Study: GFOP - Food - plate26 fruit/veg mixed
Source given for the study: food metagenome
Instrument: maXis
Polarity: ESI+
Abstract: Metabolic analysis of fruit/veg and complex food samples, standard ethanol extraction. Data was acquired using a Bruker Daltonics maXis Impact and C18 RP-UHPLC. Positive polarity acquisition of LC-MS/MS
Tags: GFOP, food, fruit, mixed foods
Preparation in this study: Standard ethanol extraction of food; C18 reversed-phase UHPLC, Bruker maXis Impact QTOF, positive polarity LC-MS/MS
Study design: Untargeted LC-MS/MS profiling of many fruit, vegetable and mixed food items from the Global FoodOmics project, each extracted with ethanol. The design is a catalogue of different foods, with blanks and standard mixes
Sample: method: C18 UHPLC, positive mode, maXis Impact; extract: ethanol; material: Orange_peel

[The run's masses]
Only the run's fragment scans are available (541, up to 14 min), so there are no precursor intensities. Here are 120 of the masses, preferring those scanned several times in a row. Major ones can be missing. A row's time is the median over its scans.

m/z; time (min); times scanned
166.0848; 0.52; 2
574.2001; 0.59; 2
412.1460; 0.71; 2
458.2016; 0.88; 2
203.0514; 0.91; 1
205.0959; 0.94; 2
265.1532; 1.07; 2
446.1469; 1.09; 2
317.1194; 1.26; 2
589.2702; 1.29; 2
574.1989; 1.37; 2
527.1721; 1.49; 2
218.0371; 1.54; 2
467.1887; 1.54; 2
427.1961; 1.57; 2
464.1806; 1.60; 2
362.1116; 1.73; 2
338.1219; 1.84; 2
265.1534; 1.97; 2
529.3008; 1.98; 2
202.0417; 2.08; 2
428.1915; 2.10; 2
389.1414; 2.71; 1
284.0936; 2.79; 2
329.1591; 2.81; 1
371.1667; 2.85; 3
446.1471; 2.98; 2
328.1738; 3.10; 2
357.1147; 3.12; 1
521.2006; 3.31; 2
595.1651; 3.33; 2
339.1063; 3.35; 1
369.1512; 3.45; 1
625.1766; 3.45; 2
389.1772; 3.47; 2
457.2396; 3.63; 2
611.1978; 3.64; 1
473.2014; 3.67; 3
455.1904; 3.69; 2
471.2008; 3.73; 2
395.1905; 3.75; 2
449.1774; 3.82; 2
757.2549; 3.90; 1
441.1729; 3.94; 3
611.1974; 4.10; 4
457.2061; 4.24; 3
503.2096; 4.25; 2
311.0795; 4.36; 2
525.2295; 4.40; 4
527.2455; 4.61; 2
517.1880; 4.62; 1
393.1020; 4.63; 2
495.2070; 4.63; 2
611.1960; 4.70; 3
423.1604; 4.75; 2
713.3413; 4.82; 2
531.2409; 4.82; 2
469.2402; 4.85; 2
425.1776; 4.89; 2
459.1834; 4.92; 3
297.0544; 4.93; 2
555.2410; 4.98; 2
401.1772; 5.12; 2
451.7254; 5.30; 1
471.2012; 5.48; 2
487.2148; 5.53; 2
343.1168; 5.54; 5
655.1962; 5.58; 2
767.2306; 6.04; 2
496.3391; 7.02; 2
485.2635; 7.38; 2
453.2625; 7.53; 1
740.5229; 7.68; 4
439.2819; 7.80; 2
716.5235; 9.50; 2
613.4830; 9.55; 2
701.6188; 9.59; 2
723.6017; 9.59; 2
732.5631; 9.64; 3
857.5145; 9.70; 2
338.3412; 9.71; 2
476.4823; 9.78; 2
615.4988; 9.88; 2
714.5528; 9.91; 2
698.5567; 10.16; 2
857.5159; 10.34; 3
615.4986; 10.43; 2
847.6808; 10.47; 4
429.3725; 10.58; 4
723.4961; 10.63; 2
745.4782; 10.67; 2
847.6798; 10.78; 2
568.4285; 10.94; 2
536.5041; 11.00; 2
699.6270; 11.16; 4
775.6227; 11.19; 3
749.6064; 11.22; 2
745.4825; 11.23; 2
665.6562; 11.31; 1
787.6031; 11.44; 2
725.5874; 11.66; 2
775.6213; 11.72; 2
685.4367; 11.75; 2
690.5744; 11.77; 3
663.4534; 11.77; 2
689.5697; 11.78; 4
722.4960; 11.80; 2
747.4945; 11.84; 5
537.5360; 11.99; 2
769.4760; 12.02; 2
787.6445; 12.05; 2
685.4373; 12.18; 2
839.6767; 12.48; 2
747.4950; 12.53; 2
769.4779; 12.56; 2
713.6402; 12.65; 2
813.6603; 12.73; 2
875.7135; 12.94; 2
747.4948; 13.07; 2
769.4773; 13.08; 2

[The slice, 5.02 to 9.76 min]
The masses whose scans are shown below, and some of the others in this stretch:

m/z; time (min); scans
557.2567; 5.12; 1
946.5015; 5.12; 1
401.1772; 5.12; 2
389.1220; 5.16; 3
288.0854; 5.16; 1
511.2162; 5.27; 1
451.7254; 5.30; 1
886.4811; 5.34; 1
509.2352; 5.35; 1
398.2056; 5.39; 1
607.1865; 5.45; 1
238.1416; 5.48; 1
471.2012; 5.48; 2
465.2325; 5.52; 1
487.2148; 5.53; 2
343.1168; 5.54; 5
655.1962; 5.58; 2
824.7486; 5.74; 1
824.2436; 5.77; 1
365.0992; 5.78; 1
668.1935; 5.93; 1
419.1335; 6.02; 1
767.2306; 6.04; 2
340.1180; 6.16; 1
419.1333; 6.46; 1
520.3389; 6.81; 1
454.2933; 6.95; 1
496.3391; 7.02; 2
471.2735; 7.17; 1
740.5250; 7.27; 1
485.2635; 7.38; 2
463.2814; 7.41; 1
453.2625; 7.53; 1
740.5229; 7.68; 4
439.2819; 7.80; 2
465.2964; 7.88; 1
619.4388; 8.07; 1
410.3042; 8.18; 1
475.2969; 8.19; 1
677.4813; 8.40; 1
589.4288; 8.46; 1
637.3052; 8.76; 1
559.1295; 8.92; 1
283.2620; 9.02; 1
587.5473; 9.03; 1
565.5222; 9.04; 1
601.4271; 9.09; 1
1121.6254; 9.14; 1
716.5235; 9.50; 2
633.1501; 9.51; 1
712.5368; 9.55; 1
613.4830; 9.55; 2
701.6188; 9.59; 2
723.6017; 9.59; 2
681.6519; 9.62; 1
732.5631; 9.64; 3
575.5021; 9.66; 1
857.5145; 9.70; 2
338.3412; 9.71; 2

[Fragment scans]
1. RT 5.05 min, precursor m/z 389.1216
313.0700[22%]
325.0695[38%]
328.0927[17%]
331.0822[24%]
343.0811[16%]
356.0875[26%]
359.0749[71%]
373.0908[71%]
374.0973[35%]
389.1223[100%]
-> Peaks explained: 373.0908 C19H17O8+, 359.0749 C18H15O8+, 325.0695 C18H13O6+, 313.0700 C17H13O6+. Formula C20H20O8, ion [M+H]+. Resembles Artemetin (c12cc(OC)c(OC)c(O)c1c(=O)c(OC)c(-c1ccc(OC)c(OC)c1)o2) but not peak for peak; possibly an isomer. Belongs to Phenylpropanoids and polyketides / Flavonoids.

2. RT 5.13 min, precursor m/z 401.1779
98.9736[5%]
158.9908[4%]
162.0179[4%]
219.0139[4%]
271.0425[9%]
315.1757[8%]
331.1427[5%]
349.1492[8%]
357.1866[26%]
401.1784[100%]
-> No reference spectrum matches. No confident formula. Mass differences fit CO2 to 357.1866, C3H2O3 to 315.1757.

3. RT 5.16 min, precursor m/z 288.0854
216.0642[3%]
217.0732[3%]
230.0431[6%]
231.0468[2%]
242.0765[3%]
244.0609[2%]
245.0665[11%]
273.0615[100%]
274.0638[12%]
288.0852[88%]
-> C15H14NO5+; most likely C15H13NO5 as [M+H]+. No structure assigned.

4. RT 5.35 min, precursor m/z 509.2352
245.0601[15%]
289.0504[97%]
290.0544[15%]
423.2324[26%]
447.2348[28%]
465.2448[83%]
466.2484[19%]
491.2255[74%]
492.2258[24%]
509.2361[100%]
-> Assigned product ions: 491.2255 C24H36NaO9+, 465.2448 C23H38NaO8+, 447.2348 C23H36NaO7+. C24H38NaO10+; most likely C24H38O10 as [M+Na]+. No structure assigned.

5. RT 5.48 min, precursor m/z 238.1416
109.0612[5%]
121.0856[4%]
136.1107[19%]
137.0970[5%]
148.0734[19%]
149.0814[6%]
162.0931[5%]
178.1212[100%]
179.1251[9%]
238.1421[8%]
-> Assigned ions: 178.1212 C11H16NO+, 148.0734 C9H10NO+. C13H20NO3+; most likely C13H19NO3 as [M+H]+. No structure assigned.

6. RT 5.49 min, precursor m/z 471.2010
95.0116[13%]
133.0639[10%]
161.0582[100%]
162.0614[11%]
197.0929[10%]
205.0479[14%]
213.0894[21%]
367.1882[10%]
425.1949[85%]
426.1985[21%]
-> Neutral losses: CH2O2 (formic acid (or H2O + CO)) to 425.1949. Level 3: C26H30O8 | [M+H]+ | Limonin or isomer | CC1(C)OC2CC(=O)OCC23C1CC(=O)C1(C)C3CCC2(C)C(c3ccoc3)OC(=O)C3OC321. Class: Prenol lipids.

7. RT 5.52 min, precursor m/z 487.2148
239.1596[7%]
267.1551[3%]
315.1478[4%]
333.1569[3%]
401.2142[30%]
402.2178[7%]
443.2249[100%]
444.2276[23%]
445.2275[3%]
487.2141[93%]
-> C21H36NaO11+; most likely C21H36O11 as [M+Na]+. No structure assigned. Another ion of the same compound would help confirm this.

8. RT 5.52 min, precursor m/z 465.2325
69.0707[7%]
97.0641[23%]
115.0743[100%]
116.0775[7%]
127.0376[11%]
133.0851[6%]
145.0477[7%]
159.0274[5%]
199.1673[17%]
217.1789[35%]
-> Appears at about the same time as scan 7, and together they fit one molecule, C21H36O11, as [M+Na]+ there and [M+H]+ here. So this ion is probably C21H37O11+.

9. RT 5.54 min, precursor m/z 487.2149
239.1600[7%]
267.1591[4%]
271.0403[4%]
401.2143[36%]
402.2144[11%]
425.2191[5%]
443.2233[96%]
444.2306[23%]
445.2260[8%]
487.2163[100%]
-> C21H36NaO11+; most likely C21H36O11 as [M+Na]+. No structure assigned. Another ion of the same compound would help confirm this.

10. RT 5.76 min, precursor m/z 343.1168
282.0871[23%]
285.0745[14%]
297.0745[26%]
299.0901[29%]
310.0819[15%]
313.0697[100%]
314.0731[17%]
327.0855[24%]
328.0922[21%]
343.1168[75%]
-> Assigned ions: 313.0697 C17H13O6+, 299.0901 C17H15O5+. Putatively Scutellarein tetramethyl ether (C19H18O6, [M+H]+): COc1ccc(-c2cc(=O)c3c(OC)c(OC)c(OC)cc3o2)cc1. Class: Phenylpropanoids and polyketides / Flavonoids.

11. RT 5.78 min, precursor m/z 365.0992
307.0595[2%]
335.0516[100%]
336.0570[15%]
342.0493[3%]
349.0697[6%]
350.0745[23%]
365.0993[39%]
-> [M+Na]+ of C19H18O6: Scutellarein tetramethyl ether, COc1ccc(-c2cc(=O)c3c(OC)c(OC)c(OC)cc3o2)cc1, or an isomer much like it. Likely class: Flavonoids. Another ion of the same compound would help confirm this.

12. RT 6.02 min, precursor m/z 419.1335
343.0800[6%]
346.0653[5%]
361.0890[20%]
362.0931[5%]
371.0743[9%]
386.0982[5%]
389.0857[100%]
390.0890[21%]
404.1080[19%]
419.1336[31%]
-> Fragment formulas: 389.0857 C19H17O9+, 361.0890 C18H17O8+. Tentatively 7-Hydroxy-3,3',4',5,6,8-hexamethoxyflavone, COc1ccc(-c2oc3c(OC)c(O)c(OC)c(OC)c3c(=O)c2OC)cc1OC or a related isomer (C21H22O9, [M+H]+). Likely class: Flavonoids.

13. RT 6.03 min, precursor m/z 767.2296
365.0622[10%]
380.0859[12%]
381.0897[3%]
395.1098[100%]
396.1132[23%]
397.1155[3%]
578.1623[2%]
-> Composition C40H40NaO14+; not identified further. Likely class: Flavonoids.

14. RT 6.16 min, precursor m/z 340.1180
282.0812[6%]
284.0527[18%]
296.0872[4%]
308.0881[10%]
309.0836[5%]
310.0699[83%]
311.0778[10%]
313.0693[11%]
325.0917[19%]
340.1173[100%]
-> Peaks explained: 310.0699 C17H12NO5+, 308.0881 C18H14NO4+, 296.0872 C17H14NO4+, 284.0527 C15H10NO5+. C19H18NO5+; most likely C19H17NO5 as [M+H]+. No structure assigned. Likely class: Quinolines and derivatives.
Candidates for C19H17NO5 [M+H]+, with the chance of each:
COc1c(O)ccc2c(=O)c3c(O)cc4c(c3[nH]c12)C=CC(C)(C)O4: 0.20
Citracridone III, Cn1c2c(O)c(O)ccc2c(=O)c2c(O)cc3c(c21)C=CC(C)(C)O3: 0.05
none of these: 0.75

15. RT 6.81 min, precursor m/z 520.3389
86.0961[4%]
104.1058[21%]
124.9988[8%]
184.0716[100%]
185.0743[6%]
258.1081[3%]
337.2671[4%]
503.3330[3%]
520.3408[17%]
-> Assigned ions: 184.0716 C5H15NO4P+, 104.1058 C5H14NO+. LPC 18:2, C26H50NO7P, [M+H]+; lysophosphatidylcholine by its class-specific fragments.

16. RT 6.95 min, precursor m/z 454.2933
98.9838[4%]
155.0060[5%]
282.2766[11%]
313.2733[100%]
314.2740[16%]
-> Fragment formulas: 313.2733 C19H37O3+, 282.2766 C18H36NO+. Lipid: LPE 16:0 (C21H44NO7P, [M+H]+).

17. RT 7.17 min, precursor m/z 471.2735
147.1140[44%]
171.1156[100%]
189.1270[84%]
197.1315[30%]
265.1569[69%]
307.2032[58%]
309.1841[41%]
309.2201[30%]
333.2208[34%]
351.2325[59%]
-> Assigned product ions: 351.2325 C24H31O2+, 307.2032 C22H27O+, 265.1569 C19H21O+, 189.1270 C13H17O+, 171.1156 C13H15+, 147.1140 C11H15+. C28H39O6+; most likely C28H38O6 as [M+H]+. No structure assigned.

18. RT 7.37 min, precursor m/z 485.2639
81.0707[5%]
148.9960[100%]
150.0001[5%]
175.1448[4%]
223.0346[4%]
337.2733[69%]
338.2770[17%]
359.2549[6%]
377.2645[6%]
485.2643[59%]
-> Peaks explained: 359.2549 C21H36NaO3+, 337.2733 C21H37O3+, 148.9960 C2H7NaO4P+. Tentatively CCCCCC=CCC=CCCCCCCCC(=O)OCC(O)COP(=O)(O)OCC or a related isomer (C23H43O7P, [M+Na]+). Likely class: Glycerophospholipids.
Candidates for C23H43O7P [M+Na]+, with the chance of each:
CCCCCC=CCC=CCCCCCCCC(=O)OCC(O)COP(=O)(O)OCC: 0.35
CCCCCC=CCC=CCCCCCCCC(=O)OCC(O)COP(=O)(OC)OC (in silico): 0.07
none of these: 0.58

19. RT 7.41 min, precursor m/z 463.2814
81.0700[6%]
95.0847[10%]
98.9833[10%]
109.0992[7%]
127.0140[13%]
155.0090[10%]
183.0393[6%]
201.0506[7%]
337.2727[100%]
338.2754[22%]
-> Comes out with scan 18, and the two masses fit one molecule, C23H43O7P, as [M+Na]+ there and [M+H]+ here. Fragment formulas: 337.2727 C21H37O3+, 155.0090 C3H8O5P+, 127.0140 C2H8O4P+, 95.0847 C7H11+. Tentatively CCCCCC=CCC=CCCCCCCCC(=O)OCC(O)COP(=O)(O)OCC or a related isomer (C23H43O7P, [M+H]+). Likely class: Glycerophospholipids.
Candidates for C23H43O7P [M+H]+, with the chance of each:
CCCCCC=CCC=CCCCCCCCC(=O)OCC(O)COP(=O)(O)OCC: 0.41
CCCCCC=CCC=CCCCCCCCC(=O)OC(CO)COP(=O)(O)OCC (in silico): 0.05
none of these: 0.54

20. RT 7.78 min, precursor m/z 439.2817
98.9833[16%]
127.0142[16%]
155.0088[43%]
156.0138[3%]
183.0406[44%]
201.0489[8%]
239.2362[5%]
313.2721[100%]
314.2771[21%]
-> Assigned ions: 313.2721 C19H37O3+, 155.0088 C3H8O5P+. Tentatively CCCCCCCCCCCCCCCC(=O)OCC(O)COP(=O)(O)OCC or a related isomer (C21H43O7P, [M+H]+). Likely class: Glycerophospholipids.

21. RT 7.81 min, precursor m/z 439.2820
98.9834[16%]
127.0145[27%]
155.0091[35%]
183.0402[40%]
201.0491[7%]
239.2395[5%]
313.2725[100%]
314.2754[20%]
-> Assigned ions: 313.2725 C19H37O3+, 183.0402 C5H12O5P+, 155.0091 C3H8O5P+. Tentatively CCCCCCCCCCCCCCCC(=O)OCC(O)COP(=O)(O)OCC or a related isomer (C21H43O7P, [M+H]+). Likely class: Glycerophospholipids.

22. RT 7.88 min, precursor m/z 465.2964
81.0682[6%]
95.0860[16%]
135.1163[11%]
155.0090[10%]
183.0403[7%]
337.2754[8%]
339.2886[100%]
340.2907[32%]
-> Fragment formulas: 339.2886 C21H39O3+, 95.0860 C7H11+. C23H46O7P+; most likely C23H45O7P as [M+H]+. No structure assigned. Likely class: Glycerophospholipids.
Candidates for C23H45O7P [M+H]+, with the chance of each:
CCCCCCCCC=CCCCCCCCC(=O)OCC(O)COP(=O)(O)OCC: 0.48
CCCCCCCCC=CCCCCCCCC(=O)OCC(O)COP(=O)(OC)OC: 0.19
none of these: 0.33

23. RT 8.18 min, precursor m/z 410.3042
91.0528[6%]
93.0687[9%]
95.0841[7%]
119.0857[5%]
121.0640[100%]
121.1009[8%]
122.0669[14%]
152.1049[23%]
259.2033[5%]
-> Assigned product ions: 152.1049 C9H14NO+, 121.0640 C8H9O+, 93.0687 C7H9+. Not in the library, but it fragments like FA 18:4 amide of tyramine offset by +14.0157 = +CH2. Formula C27H39NO2, [M+H]+. Most simply one more CH2 (methylated form or homolog), position undetermined. The formula is firmer than the structure.

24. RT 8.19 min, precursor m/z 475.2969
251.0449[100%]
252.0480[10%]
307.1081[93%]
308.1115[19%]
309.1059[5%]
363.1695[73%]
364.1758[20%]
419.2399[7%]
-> Peaks explained: 363.1695 C20H28O4P+, 307.1081 C16H20O4P+. C28H44O4P+; most likely C28H43O4P as [M+H]+. No structure assigned. Likely class: Organic phosphoric acids and derivatives.

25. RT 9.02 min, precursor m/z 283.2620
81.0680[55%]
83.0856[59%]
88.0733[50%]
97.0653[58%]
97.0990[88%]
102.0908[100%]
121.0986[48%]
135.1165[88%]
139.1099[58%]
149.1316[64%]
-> Composition C18H35O2+; not identified further.

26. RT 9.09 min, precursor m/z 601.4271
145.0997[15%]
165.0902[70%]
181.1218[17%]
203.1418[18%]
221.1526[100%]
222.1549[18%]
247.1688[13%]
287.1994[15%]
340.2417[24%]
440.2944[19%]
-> Fragment formulas: 287.1994 C19H27O2+, 221.1526 C14H21O2+, 203.1418 C14H19O+, 181.1218 C11H17O2+, 165.0902 C10H13O2+, 145.0997 C11H13+. Best ion formula, uncertain: C40H57O4+.

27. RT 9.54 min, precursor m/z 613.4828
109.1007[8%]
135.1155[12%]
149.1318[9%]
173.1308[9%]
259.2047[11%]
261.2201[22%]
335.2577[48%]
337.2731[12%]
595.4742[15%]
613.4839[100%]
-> C39H65O5+; most likely C39H64O5 as [M+H]+. No structure assigned. Likely class: Glycerolipids.

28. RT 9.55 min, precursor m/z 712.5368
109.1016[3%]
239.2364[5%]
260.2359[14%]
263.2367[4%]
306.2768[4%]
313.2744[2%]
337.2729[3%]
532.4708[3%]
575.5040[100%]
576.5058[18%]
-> A weak lead: HexCer 34:3;O3, C40H73NO9, [M+H]+. This scan alone may not settle the call.

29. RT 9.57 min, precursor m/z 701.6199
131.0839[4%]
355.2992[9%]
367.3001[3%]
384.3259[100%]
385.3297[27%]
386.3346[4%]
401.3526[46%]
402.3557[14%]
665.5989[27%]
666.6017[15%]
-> Fragment formulas: 665.5989 C44H77N2O2+, 401.3526 C26H45N2O+, 384.3259 C26H42NO+, 355.2992 C25H39O+, 131.0839 C10H11+. Best ion formula, uncertain: C44H81N2O4+. Likely class: Fatty Acyls.
Candidates for C44H80N2O4 [M+H]+, with the chance of each:
CCCCCCC(O)CCCCCCCCCCC(=O)NCc1cccc(CNC(=O)CCCCCCCCCCC(O)CCCCCC)c1: 0.28
CCCCCCC(O)CCCCCCCCCCC(=O)NCc1ccc(CNC(=O)CCCCCCCCCCC(O)CCCCCC)cc1: 0.17
CCCCCCCC(O)CCCCCCCCCC(=O)NCc1cccc(CNC(=O)CCCCCCCCCC(O)CCCCCCC)c1: 0.03
none of these: 0.52

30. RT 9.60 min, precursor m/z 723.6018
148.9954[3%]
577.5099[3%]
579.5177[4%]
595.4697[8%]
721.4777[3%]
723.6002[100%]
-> Best ion formula, uncertain: C44H80N2NaO4+. Another ion of the same compound would help confirm this.

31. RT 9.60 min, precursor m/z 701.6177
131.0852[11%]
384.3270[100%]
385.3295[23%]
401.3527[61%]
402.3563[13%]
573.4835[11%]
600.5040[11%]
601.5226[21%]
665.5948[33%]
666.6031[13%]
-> Assigned ions: 665.5948 C44H77N2O2+, 601.5226 C38H69N2O3+, 401.3527 C26H45N2O+, 131.0852 C10H11+. Best ion formula, uncertain: C44H81N2O4+. Likely class: Fatty Acyls.
Candidates for C44H80N2O4 [M+H]+, with the chance of each:
CCCCCCC(O)CCCCCCCCCCC(=O)NCc1cccc(CNC(=O)CCCCCCCCCCC(O)CCCCCC)c1: 0.28
CCCCCCC(O)CCCCCCCCCCC(=O)NCc1ccc(CNC(=O)CCCCCCCCCCC(O)CCCCCC)cc1: 0.17
CCCCCCCC(O)CCCCCCCCCC(=O)NCc1cccc(CNC(=O)CCCCCCCCCC(O)CCCCCCC)c1: 0.03
none of these: 0.52

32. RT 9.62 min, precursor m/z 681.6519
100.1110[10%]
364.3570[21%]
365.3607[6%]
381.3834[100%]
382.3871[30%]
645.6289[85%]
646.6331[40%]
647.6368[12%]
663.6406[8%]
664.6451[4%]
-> Peaks explained: 645.6289 C42H81N2O2+, 381.3834 C24H49N2O+, 364.3570 C24H46NO+. Tentatively CCCCCCC(O)CCCCCCCCCCC(=O)NCCCCCCNC(=O)CCCCCCCCCCC(O)CCCCCC or a related isomer (C42H84N2O4, [M+H]+). Likely class: Fatty Acyls.

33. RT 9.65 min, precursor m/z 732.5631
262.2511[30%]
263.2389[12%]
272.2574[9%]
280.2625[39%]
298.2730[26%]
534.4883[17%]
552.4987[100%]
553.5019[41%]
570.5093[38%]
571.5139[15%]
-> Assigned product ions: 570.5093 C34H68NO5+, 552.4987 C34H66NO4+, 280.2625 C18H34NO+. C40H78NO10+; most likely C40H77NO10 as [M+H]+. No structure assigned. Likely class: Sphingolipids.

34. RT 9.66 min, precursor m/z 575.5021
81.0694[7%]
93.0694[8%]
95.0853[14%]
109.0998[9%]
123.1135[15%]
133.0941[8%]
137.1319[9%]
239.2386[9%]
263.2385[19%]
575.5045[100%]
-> Best ion formula, uncertain: C37H67O4+. The call may need more than this one scan.

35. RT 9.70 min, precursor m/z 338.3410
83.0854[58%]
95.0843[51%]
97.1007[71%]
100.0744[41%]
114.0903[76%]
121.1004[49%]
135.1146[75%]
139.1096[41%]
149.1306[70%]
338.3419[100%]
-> Fragments: 149.1306 C11H17+, 135.1146 C10H15+, 114.0903 C6H12NO+, 97.1007 C7H13+. C22H44NO+; most likely C22H43NO as [M+H]+. No structure assigned. Likely class: Fatty Acyls.

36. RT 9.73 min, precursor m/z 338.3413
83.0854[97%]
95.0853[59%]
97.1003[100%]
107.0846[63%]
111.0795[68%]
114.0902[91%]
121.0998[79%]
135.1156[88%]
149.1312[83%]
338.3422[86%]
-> Assigned ions: 114.0902 C6H12NO+, 97.1003 C7H13+, 83.0854 C6H11+. C22H44NO+; most likely C22H43NO as [M+H]+. No structure assigned. Likely class: Fatty Acyls.

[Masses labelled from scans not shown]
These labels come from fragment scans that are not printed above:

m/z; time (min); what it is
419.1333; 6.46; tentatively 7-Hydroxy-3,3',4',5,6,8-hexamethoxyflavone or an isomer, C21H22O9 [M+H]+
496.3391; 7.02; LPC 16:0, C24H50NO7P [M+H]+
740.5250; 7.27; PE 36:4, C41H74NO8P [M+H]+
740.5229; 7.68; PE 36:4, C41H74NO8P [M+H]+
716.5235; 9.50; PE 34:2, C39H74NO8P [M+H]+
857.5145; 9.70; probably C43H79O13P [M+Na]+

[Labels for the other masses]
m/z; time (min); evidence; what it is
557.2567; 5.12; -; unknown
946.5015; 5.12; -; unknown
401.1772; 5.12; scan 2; unknown
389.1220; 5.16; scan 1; tentatively Artemetin or an isomer, C20H20O8 [M+H]+
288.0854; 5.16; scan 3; probably C15H13NO5 [M+H]+
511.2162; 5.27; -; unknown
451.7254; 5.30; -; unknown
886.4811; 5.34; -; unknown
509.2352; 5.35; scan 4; probably C24H38O10 [M+Na]+
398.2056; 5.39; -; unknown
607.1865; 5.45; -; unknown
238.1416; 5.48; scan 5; probably C13H19NO3 [M+H]+
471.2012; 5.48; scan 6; tentatively Limonin or an isomer, C26H30O8 [M+H]+
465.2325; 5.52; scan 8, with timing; probably [M+H]+ of the molecule that gives 487.2148 (C21H36O11)
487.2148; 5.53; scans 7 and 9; probably C21H36O11 [M+Na]+
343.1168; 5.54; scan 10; putatively Scutellarein tetramethyl ether, C19H18O6 [M+H]+
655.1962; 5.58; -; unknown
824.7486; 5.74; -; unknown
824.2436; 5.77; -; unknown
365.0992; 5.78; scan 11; likely Scutellarein tetramethyl ether or an isomer, C19H18O6 [M+Na]+
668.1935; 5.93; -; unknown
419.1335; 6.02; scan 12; tentatively 7-Hydroxy-3,3',4',5,6,8-hexamethoxyflavone or an isomer, C21H22O9 [M+H]+
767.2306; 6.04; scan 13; C40H40NaO14+
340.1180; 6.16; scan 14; probably C19H17NO5 [M+H]+
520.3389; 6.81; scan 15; LPC 18:2, C26H50NO7P [M+H]+
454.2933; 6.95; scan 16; LPE 16:0, C21H44NO7P [M+H]+
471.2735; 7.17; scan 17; probably C28H38O6 [M+H]+
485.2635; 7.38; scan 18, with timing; probably [M+Na]+ of the molecule that gives 463.2814 (tentatively CCCCCC=CCC=CCCCCCCCC(=O)OCC(O)COP(=O)(O)OCC or an isomer)
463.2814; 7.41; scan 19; tentatively CCCCCC=CCC=CCCCCCCCC(=O)OCC(O)COP(=O)(O)OCC or an isomer, C23H43O7P [M+H]+
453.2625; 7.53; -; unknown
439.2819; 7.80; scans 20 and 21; tentatively CCCCCCCCCCCCCCCC(=O)OCC(O)COP(=O)(O)OCC or an isomer, C21H43O7P [M+H]+
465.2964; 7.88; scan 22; probably C23H45O7P [M+H]+
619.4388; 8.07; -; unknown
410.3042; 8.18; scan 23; probably C27H39NO2 [M+H]+
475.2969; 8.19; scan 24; probably C28H43O4P [M+H]+
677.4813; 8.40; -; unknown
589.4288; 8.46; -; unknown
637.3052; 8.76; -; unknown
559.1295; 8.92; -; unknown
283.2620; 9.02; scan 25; C18H35O2+
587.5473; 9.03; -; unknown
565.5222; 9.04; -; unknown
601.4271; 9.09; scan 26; tentatively C40H57O4+
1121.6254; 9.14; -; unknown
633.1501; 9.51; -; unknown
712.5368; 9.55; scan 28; tentatively HexCer 34:3;O3, C40H73NO9 [M+H]+
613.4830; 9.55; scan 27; probably C39H64O5 [M+H]+
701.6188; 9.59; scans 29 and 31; tentatively C44H81N2O4+
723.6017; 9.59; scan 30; tentatively C44H80N2NaO4+
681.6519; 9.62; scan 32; tentatively CCCCCCC(O)CCCCCCCCCCC(=O)NCCCCCCNC(=O)CCCCCCCCCCC(O)CCCCCC or an isomer, C42H84N2O4 [M+H]+, usually a lab contaminant
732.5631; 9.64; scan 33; probably C40H77NO10 [M+H]+
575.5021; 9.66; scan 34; tentatively C37H67O4+
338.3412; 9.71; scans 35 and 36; probably C22H43NO [M+H]+

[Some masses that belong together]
- At 5.53 min, 2 masses probably come from one molecule, C21H36O11: 487.2148 [M+Na]+ and 465.2325 [M+H]+.
- At 7.41 min, 2 masses probably come from one molecule, tentatively CCCCCC=CCC=CCCCCCCCC(=O)OCC(O)COP(=O)(O)OCC or an isomer (C23H43O7P): 463.2814 [M+H]+ and 485.2635 [M+Na]+.